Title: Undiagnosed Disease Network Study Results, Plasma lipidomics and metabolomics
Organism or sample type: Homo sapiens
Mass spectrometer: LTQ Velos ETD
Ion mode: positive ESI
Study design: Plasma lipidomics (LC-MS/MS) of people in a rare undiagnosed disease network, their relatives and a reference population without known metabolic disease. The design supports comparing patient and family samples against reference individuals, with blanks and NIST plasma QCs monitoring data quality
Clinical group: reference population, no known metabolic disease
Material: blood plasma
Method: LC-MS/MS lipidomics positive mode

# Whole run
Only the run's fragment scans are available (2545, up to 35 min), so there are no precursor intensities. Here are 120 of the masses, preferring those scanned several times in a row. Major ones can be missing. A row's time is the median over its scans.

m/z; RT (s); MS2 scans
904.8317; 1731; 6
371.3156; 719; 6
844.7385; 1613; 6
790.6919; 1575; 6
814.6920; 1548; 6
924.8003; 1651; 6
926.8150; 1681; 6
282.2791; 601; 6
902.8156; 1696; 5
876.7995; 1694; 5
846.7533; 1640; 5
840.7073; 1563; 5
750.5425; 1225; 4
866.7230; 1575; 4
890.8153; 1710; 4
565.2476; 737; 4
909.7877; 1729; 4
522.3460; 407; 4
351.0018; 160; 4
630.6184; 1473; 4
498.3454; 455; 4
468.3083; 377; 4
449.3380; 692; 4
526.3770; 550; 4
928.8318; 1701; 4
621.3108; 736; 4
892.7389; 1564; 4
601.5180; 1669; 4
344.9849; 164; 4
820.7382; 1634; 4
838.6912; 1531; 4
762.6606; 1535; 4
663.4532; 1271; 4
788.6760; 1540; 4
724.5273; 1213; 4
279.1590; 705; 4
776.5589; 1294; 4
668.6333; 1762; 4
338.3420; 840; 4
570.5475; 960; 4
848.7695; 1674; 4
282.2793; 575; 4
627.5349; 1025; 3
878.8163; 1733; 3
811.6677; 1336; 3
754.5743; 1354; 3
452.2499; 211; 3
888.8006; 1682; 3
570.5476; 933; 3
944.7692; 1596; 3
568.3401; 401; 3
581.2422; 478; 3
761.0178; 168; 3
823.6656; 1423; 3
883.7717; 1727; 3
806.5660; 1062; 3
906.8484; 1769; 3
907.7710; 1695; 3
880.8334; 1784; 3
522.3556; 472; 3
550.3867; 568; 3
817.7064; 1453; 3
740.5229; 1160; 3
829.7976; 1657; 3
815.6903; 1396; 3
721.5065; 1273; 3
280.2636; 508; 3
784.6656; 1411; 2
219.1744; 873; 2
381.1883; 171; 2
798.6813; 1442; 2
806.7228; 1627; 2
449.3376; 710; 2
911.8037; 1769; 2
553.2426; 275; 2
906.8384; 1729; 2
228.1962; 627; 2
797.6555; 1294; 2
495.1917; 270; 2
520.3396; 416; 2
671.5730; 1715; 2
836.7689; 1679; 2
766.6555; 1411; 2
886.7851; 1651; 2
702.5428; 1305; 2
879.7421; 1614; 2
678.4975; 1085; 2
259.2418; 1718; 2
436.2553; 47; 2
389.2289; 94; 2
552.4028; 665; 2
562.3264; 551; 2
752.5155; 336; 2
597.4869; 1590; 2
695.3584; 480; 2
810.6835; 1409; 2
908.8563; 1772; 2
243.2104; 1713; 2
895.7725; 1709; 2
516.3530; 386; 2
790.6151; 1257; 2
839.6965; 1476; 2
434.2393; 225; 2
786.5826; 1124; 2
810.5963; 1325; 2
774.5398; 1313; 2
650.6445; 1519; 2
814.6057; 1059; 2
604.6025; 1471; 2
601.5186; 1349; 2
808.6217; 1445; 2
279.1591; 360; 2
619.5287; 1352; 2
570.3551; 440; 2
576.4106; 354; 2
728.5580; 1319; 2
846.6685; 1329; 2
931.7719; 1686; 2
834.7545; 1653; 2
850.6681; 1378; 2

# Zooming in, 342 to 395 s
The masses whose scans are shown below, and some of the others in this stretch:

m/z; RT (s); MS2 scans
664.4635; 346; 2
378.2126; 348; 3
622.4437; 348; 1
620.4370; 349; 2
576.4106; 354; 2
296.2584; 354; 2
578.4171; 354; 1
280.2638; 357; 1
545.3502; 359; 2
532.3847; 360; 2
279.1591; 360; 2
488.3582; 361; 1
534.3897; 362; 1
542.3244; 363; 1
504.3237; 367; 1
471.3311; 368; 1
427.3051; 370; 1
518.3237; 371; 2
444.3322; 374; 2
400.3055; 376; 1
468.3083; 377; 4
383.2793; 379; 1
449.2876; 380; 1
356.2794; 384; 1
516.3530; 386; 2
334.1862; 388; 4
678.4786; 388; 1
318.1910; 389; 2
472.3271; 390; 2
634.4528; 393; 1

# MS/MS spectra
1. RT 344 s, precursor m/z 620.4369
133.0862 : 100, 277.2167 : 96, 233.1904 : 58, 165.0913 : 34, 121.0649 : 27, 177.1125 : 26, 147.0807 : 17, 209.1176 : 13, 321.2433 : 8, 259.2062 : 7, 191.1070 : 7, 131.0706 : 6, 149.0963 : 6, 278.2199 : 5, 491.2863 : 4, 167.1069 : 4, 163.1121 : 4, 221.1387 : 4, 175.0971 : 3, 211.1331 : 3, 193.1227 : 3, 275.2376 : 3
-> Likely formula C32H58O10 ([M+NH4]+, ion C32H62NO10+). Estimated probability 1.00. Class: Benzene and substituted derivatives.
Possible structures for C32H58O10 [M+NH4]+ (probability):
- Igepal CA, CC(C)(C)CC(C)(C)c1ccc(OCCOCCOCCOCCOCCOCCOCCOCCOCCO)cc1, p=0.44
- CCCCCCCCc1ccc(OCCOCCOCCOCCOCCOCCOCCOCCOCCO)cc1, p=0.14
- not listed, p=0.42
Fragment ions:
- m/z 121.0649 C8H9O+
- m/z 131.0706 C6H11O3+
- m/z 133.0862 C6H13O3+
- m/z 147.0807 C10H11O+
- m/z 149.0963 C10H13O+
- m/z 165.0913 C10H13O2+
- m/z 177.1125 C8H17O4+
- m/z 191.1070 C12H15O2+
- m/z 209.1176 C12H17O3+
- m/z 233.1904 C16H25O+
- m/z 259.2062 C18H27O+
- m/z 277.2167 C18H29O2+
- m/z 321.2433 C20H33O3+
- m/z 491.2863 C24H43O10+

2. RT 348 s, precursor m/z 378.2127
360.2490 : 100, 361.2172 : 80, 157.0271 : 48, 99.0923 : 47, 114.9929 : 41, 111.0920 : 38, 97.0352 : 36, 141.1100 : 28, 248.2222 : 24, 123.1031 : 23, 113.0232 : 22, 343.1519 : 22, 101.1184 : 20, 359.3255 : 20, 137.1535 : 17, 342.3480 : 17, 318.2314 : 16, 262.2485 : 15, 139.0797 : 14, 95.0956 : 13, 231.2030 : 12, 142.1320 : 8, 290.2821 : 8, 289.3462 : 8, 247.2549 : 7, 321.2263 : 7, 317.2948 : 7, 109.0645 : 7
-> By mass alone: 113.0232 C5H5O3+, 111.0920 C6H11N2+, 99.0923 C5H11N2+. No confident formula. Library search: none.

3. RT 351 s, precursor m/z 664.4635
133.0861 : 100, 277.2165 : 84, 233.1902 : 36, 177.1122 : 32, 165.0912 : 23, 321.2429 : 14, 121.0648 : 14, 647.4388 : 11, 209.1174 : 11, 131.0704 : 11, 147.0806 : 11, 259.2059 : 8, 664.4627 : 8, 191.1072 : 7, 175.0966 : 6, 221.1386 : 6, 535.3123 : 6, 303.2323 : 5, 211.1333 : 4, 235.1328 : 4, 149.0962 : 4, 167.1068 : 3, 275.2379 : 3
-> Likely formula C34H62O11 ([M+NH4]+, ion C34H66NO11+). Estimated probability 0.97.
Possible structures for C34H62O11 [M+NH4]+ (probability):
- Oxtoxynol-10, CC(C)(C)CC(C)(C)c1ccc(OCCOCCOCCOCCOCCOCCOCCOCCOCCOCCO)cc1, p=0.47
- CCCCCCCCc1ccc(OCCOCCOCCOCCOCCOCCOCCOCCOCCOCCO)cc1, p=0.09
- CCCCCC(C)(C)c1ccc(OCCOCCOCCOCCOCCOCCOCCOCCOCCOCCO)cc1, p=0.03
- not listed, p=0.41
Fragment ions:
- m/z 121.0648 C8H9O+
- m/z 131.0704 C6H11O3+
- m/z 133.0861 C6H13O3+
- m/z 147.0806 C10H11O+
- m/z 165.0912 C10H13O2+
- m/z 175.0966 C8H15O4+
- m/z 177.1122 C8H17O4+
- m/z 191.1072 C12H15O2+
- m/z 209.1174 C12H17O3+
- m/z 221.1386 C10H21O5+
- m/z 233.1902 C16H25O+
- m/z 259.2059 C18H27O+
- m/z 277.2165 C18H29O2+
- m/z 303.2323 C20H31O2+
- m/z 321.2429 C20H33O3+
- m/z 535.3123 C26H47O11+
- m/z 647.4388 C34H63O11+ loss of NH3
- m/z 664.4627 C34H66NO11+ precursor

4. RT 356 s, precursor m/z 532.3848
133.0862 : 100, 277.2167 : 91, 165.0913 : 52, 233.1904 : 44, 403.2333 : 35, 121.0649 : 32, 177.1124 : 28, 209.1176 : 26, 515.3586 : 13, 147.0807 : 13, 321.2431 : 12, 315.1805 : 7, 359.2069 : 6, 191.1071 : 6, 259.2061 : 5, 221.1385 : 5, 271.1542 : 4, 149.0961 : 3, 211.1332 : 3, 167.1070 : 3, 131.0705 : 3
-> Likely CC(C)(C)CC(C)(C)c1ccc(OCCOCCOCCOCCOCCOCCOCCO)cc1 (C28H50O8, [M+NH4]+). Estimated probability 0.74.
Possible structures for C28H50O8 [M+NH4]+ (probability):
- CC(C)(C)CC(C)(C)c1ccc(OCCOCCOCCOCCOCCOCCOCCO)cc1, p=0.74
- not listed, p=0.26
Fragment ions:
- m/z 121.0649 C8H9O+
- m/z 147.0807 C10H11O+
- m/z 165.0913 C10H13O2+
- m/z 191.1071 C12H15O2+
- m/z 209.1176 C12H17O3+
- m/z 233.1904 C16H25O+ (piece *CCOc1ccc(C(C)(C)CC(C)(C)C)cc1)
- m/z 259.2061 C18H27O+
- m/z 277.2167 C18H29O2+ (piece *CCOCCOc1ccc(C(C)(C)CC(C)(C)C)cc1)
- m/z 315.1805 C16H27O6+
- m/z 359.2069 C18H31O7+
- m/z 403.2333 C20H35O8+ (piece *c1ccc(OCCOCCOCCOCCOCCOCCOCCO)cc1)
- m/z 515.3586 C28H51O8+ loss of NH3

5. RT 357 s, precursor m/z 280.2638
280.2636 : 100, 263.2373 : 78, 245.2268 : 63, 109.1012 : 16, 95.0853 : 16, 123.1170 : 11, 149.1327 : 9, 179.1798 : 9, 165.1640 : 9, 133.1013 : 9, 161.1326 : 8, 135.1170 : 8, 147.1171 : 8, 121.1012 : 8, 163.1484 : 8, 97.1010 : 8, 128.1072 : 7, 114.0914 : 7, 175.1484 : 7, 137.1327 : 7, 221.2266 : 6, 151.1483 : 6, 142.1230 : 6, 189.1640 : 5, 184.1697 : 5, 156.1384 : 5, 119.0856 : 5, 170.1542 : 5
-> Composition C18H34NO+; not identified further. Estimated probability 0.98.
Fragment ions:
- m/z 95.0853 C7H11+
- m/z 97.1010 C7H13+
- m/z 109.1012 C8H13+
- m/z 114.0914 C6H12NO+
- m/z 119.0856 C9H11+
- m/z 121.1012 C9H13+
- m/z 123.1170 C9H15+
- m/z 128.1072 C7H14NO+
- m/z 133.1013 C10H13+
- m/z 135.1170 C10H15+
- m/z 137.1327 C10H17+
- m/z 142.1230 C8H16NO+
- m/z 147.1171 C11H15+
- m/z 149.1327 C11H17+
- m/z 151.1483 C11H19+
- m/z 156.1384 C9H18NO+
- m/z 163.1484 C12H19+
- m/z 165.1640 C12H21+
- m/z 170.1542 C10H20NO+
- m/z 179.1798 C13H23+
- m/z 184.1697 C11H22NO+ loss of C7H12
- m/z 221.2266 C16H29+ loss of C2H5NO
- m/z 245.2268 C18H29+ loss of H2O + NH3
- m/z 263.2373 C18H31O+ loss of NH3
- m/z 280.2636 C18H34NO+ precursor

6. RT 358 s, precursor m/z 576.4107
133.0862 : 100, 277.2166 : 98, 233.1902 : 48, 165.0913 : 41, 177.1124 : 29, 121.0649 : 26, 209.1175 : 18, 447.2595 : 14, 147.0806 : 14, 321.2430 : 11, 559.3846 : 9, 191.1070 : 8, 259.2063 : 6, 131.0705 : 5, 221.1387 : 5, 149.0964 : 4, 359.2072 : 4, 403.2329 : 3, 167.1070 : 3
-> [M+NH4]+ of C30H54O9; best candidate, uncertain: Anapoe-X-114, CC(C)(C)CC(C)(C)c1ccc(OCCOCCOCCOCCOCCOCCOCCOCCO)cc1. Estimated probability 0.61.
Possible structures for C30H54O9 [M+NH4]+ (probability):
- Anapoe-X-114, CC(C)(C)CC(C)(C)c1ccc(OCCOCCOCCOCCOCCOCCOCCOCCO)cc1, p=0.61
- not listed, p=0.39
Fragment ions:
- m/z 121.0649 C8H9O+
- m/z 131.0705 C6H11O3+
- m/z 133.0862 C6H13O3+
- m/z 147.0806 C10H11O+
- m/z 149.0964 C10H13O+
- m/z 165.0913 C10H13O2+
- m/z 177.1124 C8H17O4+
- m/z 191.1070 C12H15O2+
- m/z 209.1175 C12H17O3+
- m/z 221.1387 C10H21O5+
- m/z 233.1902 C16H25O+
- m/z 259.2063 C18H27O+
- m/z 277.2166 C18H29O2+
- m/z 447.2595 C22H39O9+
- m/z 559.3846 C30H55O9+ loss of NH3

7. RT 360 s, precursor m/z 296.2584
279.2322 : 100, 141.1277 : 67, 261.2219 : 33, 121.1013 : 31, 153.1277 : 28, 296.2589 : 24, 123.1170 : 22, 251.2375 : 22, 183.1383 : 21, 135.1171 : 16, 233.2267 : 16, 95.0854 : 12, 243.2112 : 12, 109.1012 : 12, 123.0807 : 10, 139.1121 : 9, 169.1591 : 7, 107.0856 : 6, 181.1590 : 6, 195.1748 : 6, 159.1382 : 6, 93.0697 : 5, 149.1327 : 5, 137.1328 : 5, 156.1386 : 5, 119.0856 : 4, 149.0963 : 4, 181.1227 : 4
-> Composition C18H34NO2+; not identified further. Estimated probability 1.00.
Fragment ions:
- m/z 93.0697 C7H9+
- m/z 95.0854 C7H11+
- m/z 107.0856 C8H11+
- m/z 109.1012 C8H13+
- m/z 121.1013 C9H13+
- m/z 123.0807 C8H11O+
- m/z 123.1170 C9H15+
- m/z 135.1171 C10H15+
- m/z 137.1328 C10H17+
- m/z 139.1121 C9H15O+
- m/z 141.1277 C9H17O+
- m/z 149.1327 C11H17+
- m/z 153.1277 C10H17O+
- m/z 156.1386 C9H18NO+
- m/z 159.1382 C9H19O2+
- m/z 169.1591 C11H21O+
- m/z 181.1590 C12H21O+
- m/z 183.1383 C11H19O2+
- m/z 195.1748 C13H23O+
- m/z 233.2267 C17H29+ loss of CH5NO2
- m/z 243.2112 C18H27+ loss of 2 H2O + NH3
- m/z 251.2375 C17H31O+ loss of CH3NO
- m/z 261.2219 C18H29O+ loss of H2O + NH3
- m/z 279.2322 C18H31O2+ loss of NH3
- m/z 296.2589 C18H34NO2+ precursor

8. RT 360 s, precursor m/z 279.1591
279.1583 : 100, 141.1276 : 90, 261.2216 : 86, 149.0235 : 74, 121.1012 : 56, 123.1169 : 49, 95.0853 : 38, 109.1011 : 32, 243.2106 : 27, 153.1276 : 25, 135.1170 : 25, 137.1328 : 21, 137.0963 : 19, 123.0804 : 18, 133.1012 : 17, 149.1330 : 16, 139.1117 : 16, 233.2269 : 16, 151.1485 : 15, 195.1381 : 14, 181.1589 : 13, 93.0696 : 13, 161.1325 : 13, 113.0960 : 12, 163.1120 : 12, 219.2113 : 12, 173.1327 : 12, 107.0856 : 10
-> Likely formula C16H22O4 ([M+H]+, ion C16H23O4+). Estimated probability 0.95.
Fragment ions:
- m/z 93.0696 C7H9+
- m/z 95.0853 C7H11+
- m/z 107.0856 C8H11+
- m/z 109.1011 C8H13+
- m/z 113.0960 C7H13O+
- m/z 121.1012 C9H13+
- m/z 123.0804 C8H11O+
- m/z 123.1169 C9H15+
- m/z 133.1012 C10H13+
- m/z 135.1170 C10H15+
- m/z 137.0963 C9H13O+
- m/z 137.1328 C10H17+
- m/z 139.1117 C9H15O+
- m/z 141.1276 C9H17O+
- m/z 149.0235 C8H5O3+
- m/z 149.1330 C11H17+
- m/z 151.1485 C11H19+
- m/z 153.1276 C10H17O+
- m/z 161.1325 C12H17+
- m/z 163.1120 C11H15O+
- m/z 173.1327 C13H17+
- m/z 181.1589 C12H21O+ loss of C4H2O3
- m/z 195.1381 C12H19O2+ loss of C4H4O2
- m/z 279.1583 C16H23O4+ precursor

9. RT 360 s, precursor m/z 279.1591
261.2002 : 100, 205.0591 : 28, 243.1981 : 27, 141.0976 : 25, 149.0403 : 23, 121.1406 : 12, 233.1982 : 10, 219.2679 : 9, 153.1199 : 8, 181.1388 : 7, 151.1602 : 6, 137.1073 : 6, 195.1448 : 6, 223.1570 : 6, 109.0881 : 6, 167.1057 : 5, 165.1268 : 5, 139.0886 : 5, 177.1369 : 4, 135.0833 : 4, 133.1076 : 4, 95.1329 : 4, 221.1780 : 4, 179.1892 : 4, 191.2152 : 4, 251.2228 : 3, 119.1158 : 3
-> Composition C16H23O4+; not identified further. This scan alone may not settle the call. Some main peaks are unassigned, so the spectrum may be mixed.

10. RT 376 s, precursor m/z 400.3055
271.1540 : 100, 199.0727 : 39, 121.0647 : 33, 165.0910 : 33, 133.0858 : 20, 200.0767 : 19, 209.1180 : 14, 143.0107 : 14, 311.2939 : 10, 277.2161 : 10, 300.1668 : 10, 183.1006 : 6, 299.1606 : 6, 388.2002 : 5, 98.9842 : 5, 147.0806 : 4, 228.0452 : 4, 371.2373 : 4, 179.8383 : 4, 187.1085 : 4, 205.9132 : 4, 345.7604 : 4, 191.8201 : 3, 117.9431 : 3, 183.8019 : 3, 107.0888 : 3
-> [M+NH4]+ of C22H38O5; best candidate, uncertain: Triton X-45(n=4), CC(C)(C)CC(C)(C)c1ccc(OCCOCCOCCOCCO)cc1. Estimated probability 0.70.
Possible structures for C22H38O5 [M+NH4]+ (probability):
- Triton X-45(n=4), CC(C)(C)CC(C)(C)c1ccc(OCCOCCOCCOCCO)cc1, p=0.70
- not listed, p=0.30
Fragment ions:
- m/z 121.0647 C8H9O+
- m/z 147.0806 C10H11O+
- m/z 165.0910 C10H13O2+
- m/z 209.1180 C12H17O3+
- m/z 271.1540 C14H23O5+
- m/z 311.2939 C20H39O2+ loss of C2H3NO3

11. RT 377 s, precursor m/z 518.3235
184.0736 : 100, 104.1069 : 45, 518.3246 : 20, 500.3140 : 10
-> Lipid: LPC 18:3 (C26H48NO7P, [M+H]+).
Fragment ions:
- m/z 104.1069 C5H14NO+
- m/z 184.0736 C5H15NO4P+
- m/z 500.3140 C26H47NO6P+ loss of H2O
- m/z 518.3246 C26H49NO7P+ precursor

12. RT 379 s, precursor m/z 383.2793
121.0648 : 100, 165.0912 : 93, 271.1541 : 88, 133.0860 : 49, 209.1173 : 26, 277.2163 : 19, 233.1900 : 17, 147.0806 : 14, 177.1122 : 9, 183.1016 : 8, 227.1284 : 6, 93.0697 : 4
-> Elutes with scan 10, and together they fit one molecule, C22H38O5, as [M+NH4]+ there and [M+H]+ here. So this ion is probably C22H39O5+.
Fragment ions:
- m/z 121.0648 C8H9O+
- m/z 147.0806 C10H11O+
- m/z 165.0912 C10H13O2+
- m/z 183.1016 C10H15O3+
- m/z 209.1173 C12H17O3+
- m/z 227.1284 C12H19O4+
- m/z 233.1900 C16H25O+
- m/z 271.1541 C14H23O5+
- m/z 277.2163 C18H29O2+

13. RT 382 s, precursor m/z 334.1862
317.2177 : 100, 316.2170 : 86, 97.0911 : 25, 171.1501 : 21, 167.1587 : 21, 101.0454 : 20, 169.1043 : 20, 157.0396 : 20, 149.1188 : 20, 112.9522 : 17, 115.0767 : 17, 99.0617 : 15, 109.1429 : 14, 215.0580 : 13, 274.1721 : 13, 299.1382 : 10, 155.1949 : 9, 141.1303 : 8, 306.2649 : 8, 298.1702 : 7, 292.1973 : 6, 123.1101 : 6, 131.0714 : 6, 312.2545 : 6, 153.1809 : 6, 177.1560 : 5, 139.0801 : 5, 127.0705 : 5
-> Composition C15H28NO7+; not identified further. This scan alone may not settle the call.

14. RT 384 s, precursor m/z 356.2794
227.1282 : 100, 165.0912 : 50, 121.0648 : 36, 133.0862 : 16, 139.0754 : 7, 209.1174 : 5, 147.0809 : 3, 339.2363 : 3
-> Composition C20H38NO4+; not identified further. Estimated probability 1.00.
Fragment ions:
- m/z 121.0648 C8H9O+
- m/z 139.0754 C8H11O2+
- m/z 165.0912 C10H13O2+
- m/z 227.1282 C12H19O4+

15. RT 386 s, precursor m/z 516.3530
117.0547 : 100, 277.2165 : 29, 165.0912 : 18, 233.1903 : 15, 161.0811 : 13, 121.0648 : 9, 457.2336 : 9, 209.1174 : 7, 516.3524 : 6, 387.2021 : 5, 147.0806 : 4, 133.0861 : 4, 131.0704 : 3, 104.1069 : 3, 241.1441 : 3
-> Likely formula C27H46O8 ([M+NH4]+, ion C27H50NO8+). Estimated probability 0.99.
Possible structures for C27H46O8 [M+NH4]+ (probability):
- COC(=O)COCCOCCOCCOCCOCCOc1ccc(C(C)(C)CC(C)(C)C)cc1 (in silico), p=0.23
- not listed, p=0.77
Fragment ions:
- m/z 117.0547 C5H9O3+
- m/z 121.0648 C8H9O+
- m/z 147.0806 C10H11O+
- m/z 161.0811 C7H13O4+
- m/z 165.0912 C10H13O2+
- m/z 209.1174 C12H17O3+
- m/z 233.1903 C16H25O+
- m/z 277.2165 C18H29O2+
- m/z 387.2021 C19H31O8+
- m/z 516.3524 C27H50NO8+ precursor

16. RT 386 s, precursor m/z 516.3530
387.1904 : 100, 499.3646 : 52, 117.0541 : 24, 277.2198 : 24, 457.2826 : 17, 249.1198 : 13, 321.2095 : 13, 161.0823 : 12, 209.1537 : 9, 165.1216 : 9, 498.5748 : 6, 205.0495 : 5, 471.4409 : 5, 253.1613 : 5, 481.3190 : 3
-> Ion formula probably C27H50NO8+.

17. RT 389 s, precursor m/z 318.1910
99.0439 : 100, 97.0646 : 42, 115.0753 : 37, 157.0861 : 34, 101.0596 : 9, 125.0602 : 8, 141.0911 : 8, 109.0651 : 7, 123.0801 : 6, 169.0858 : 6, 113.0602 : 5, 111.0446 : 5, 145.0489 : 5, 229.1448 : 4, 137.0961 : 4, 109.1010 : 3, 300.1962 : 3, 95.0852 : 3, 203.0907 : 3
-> Likely formula C15H24O6 ([M+NH4]+, ion C15H28NO6+). Estimated probability 0.88.
Possible structures for C15H24O6 [M+NH4]+ (probability):
- CC=COC1C(C2COC(C)(C)O2)OC2OC(C)(C)OC21, p=0.11
- not listed, p=0.89
Fragment ions:
- m/z 97.0646 C6H9O+
- m/z 99.0439 C5H7O2+
- m/z 101.0596 C5H9O2+
- m/z 109.0651 C7H9O+
- m/z 111.0446 C6H7O2+
- m/z 113.0602 C6H9O2+
- m/z 115.0753 C6H11O2+
- m/z 123.0801 C8H11O+
- m/z 125.0602 C7H9O2+
- m/z 137.0961 C9H13O+
- m/z 141.0911 C8H13O2+
- m/z 145.0489 C6H9O4+
- m/z 157.0861 C8H13O3+
- m/z 169.0858 C9H13O3+

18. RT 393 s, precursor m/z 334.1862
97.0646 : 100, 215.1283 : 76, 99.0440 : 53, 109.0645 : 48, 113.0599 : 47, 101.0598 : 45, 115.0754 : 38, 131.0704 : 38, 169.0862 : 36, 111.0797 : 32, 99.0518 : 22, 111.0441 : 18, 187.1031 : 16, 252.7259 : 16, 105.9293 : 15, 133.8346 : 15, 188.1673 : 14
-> Likely formula C15H24O7 ([M+NH4]+, ion C15H28NO7+). This scan alone may not settle the call. Estimated probability 0.73.
Fragment ions:
- m/z 97.0646 C6H9O+
- m/z 99.0440 C5H7O2+
- m/z 101.0598 C5H9O2+
- m/z 109.0645 C7H9O+
- m/z 111.0441 C6H7O2+
- m/z 111.0797 C7H11O+
- m/z 113.0599 C6H9O2+
- m/z 115.0754 C6H11O2+
- m/z 131.0704 C6H11O3+
- m/z 169.0862 C9H13O3+
- m/z 215.1283 C11H19O4+

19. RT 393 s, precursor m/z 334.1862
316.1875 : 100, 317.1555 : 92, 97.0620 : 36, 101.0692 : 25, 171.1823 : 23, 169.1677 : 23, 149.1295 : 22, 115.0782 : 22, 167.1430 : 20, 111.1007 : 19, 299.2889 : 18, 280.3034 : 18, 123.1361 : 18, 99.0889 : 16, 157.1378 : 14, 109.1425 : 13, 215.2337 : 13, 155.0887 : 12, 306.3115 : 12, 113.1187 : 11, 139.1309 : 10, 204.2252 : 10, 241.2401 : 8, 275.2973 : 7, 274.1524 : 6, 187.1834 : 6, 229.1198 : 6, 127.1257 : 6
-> Ion formula probably C15H28NO7+. This scan alone may not settle the call.

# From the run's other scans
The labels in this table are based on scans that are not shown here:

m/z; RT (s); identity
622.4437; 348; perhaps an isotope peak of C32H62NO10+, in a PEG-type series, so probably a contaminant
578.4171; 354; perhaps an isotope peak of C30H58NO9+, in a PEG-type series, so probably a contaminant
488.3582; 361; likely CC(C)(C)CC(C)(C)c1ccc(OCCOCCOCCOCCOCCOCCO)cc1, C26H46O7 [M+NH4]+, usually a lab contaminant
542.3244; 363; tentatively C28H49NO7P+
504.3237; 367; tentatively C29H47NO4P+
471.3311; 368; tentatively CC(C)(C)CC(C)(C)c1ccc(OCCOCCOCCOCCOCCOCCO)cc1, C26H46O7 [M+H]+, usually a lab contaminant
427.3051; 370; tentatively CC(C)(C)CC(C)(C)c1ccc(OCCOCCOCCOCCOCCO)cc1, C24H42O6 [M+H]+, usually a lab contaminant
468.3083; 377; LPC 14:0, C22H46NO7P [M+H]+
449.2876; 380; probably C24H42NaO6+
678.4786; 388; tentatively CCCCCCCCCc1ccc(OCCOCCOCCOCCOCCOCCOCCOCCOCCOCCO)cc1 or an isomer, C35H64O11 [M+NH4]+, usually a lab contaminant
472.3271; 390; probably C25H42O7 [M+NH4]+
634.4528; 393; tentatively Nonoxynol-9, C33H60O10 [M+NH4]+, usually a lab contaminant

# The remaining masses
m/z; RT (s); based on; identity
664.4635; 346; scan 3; probably C34H62O11 [M+NH4]+, in a PEG-type series, so probably a contaminant
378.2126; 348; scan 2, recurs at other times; no label (perhaps background, or a peak's tail)
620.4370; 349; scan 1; probably C32H58O10 [M+NH4]+, in a PEG-type series, so probably a contaminant
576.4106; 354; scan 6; tentatively Anapoe-X-114, C30H54O9 [M+NH4]+, usually a lab contaminant
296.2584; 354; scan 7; C18H34NO2+
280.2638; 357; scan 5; C18H34NO+
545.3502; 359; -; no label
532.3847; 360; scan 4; likely CC(C)(C)CC(C)(C)c1ccc(OCCOCCOCCOCCOCCOCCOCCO)cc1, C28H50O8 [M+NH4]+, usually a lab contaminant
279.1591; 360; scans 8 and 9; probably C16H22O4 [M+H]+
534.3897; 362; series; likely a PEG-type polymer or detergent, in a series with steps of C2H4O
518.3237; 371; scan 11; LPC 18:3, C26H48NO7P [M+H]+
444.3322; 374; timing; probably [M+NH4]+ of the molecule that gives 427.3051 (tentatively CC(C)(C)CC(C)(C)c1ccc(OCCOCCOCCOCCOCCO)cc1), usually a lab contaminant
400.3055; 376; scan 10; tentatively Triton X-45(n=4), C22H38O5 [M+NH4]+, usually a lab contaminant
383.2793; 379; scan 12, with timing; probably [M+H]+ of the molecule that gives 400.3055 (tentatively Triton X-45(n=4)), usually a lab contaminant
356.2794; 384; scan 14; C20H38NO4+, in a PEG-type series, so probably a contaminant
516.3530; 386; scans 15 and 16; probably C27H46O8 [M+NH4]+
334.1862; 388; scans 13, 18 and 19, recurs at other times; probably C15H24O7 [M+NH4]+ (perhaps background, or a peak's tail)
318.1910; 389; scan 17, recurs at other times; probably C15H24O6 [M+NH4]+ (perhaps background, or a peak's tail)

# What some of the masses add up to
- At 370 s, 2 masses probably come from one molecule, tentatively CC(C)(C)CC(C)(C)c1ccc(OCCOCCOCCOCCOCCO)cc1 (C24H42O6), usually a lab contaminant: 427.3051 [M+H]+ and 444.3322 [M+NH4]+.
- At 376 s, 2 masses probably come from one molecule, tentatively Triton X-45(n=4) (C22H38O5), usually a lab contaminant: 400.3055 [M+NH4]+ and 383.2793 [M+H]+.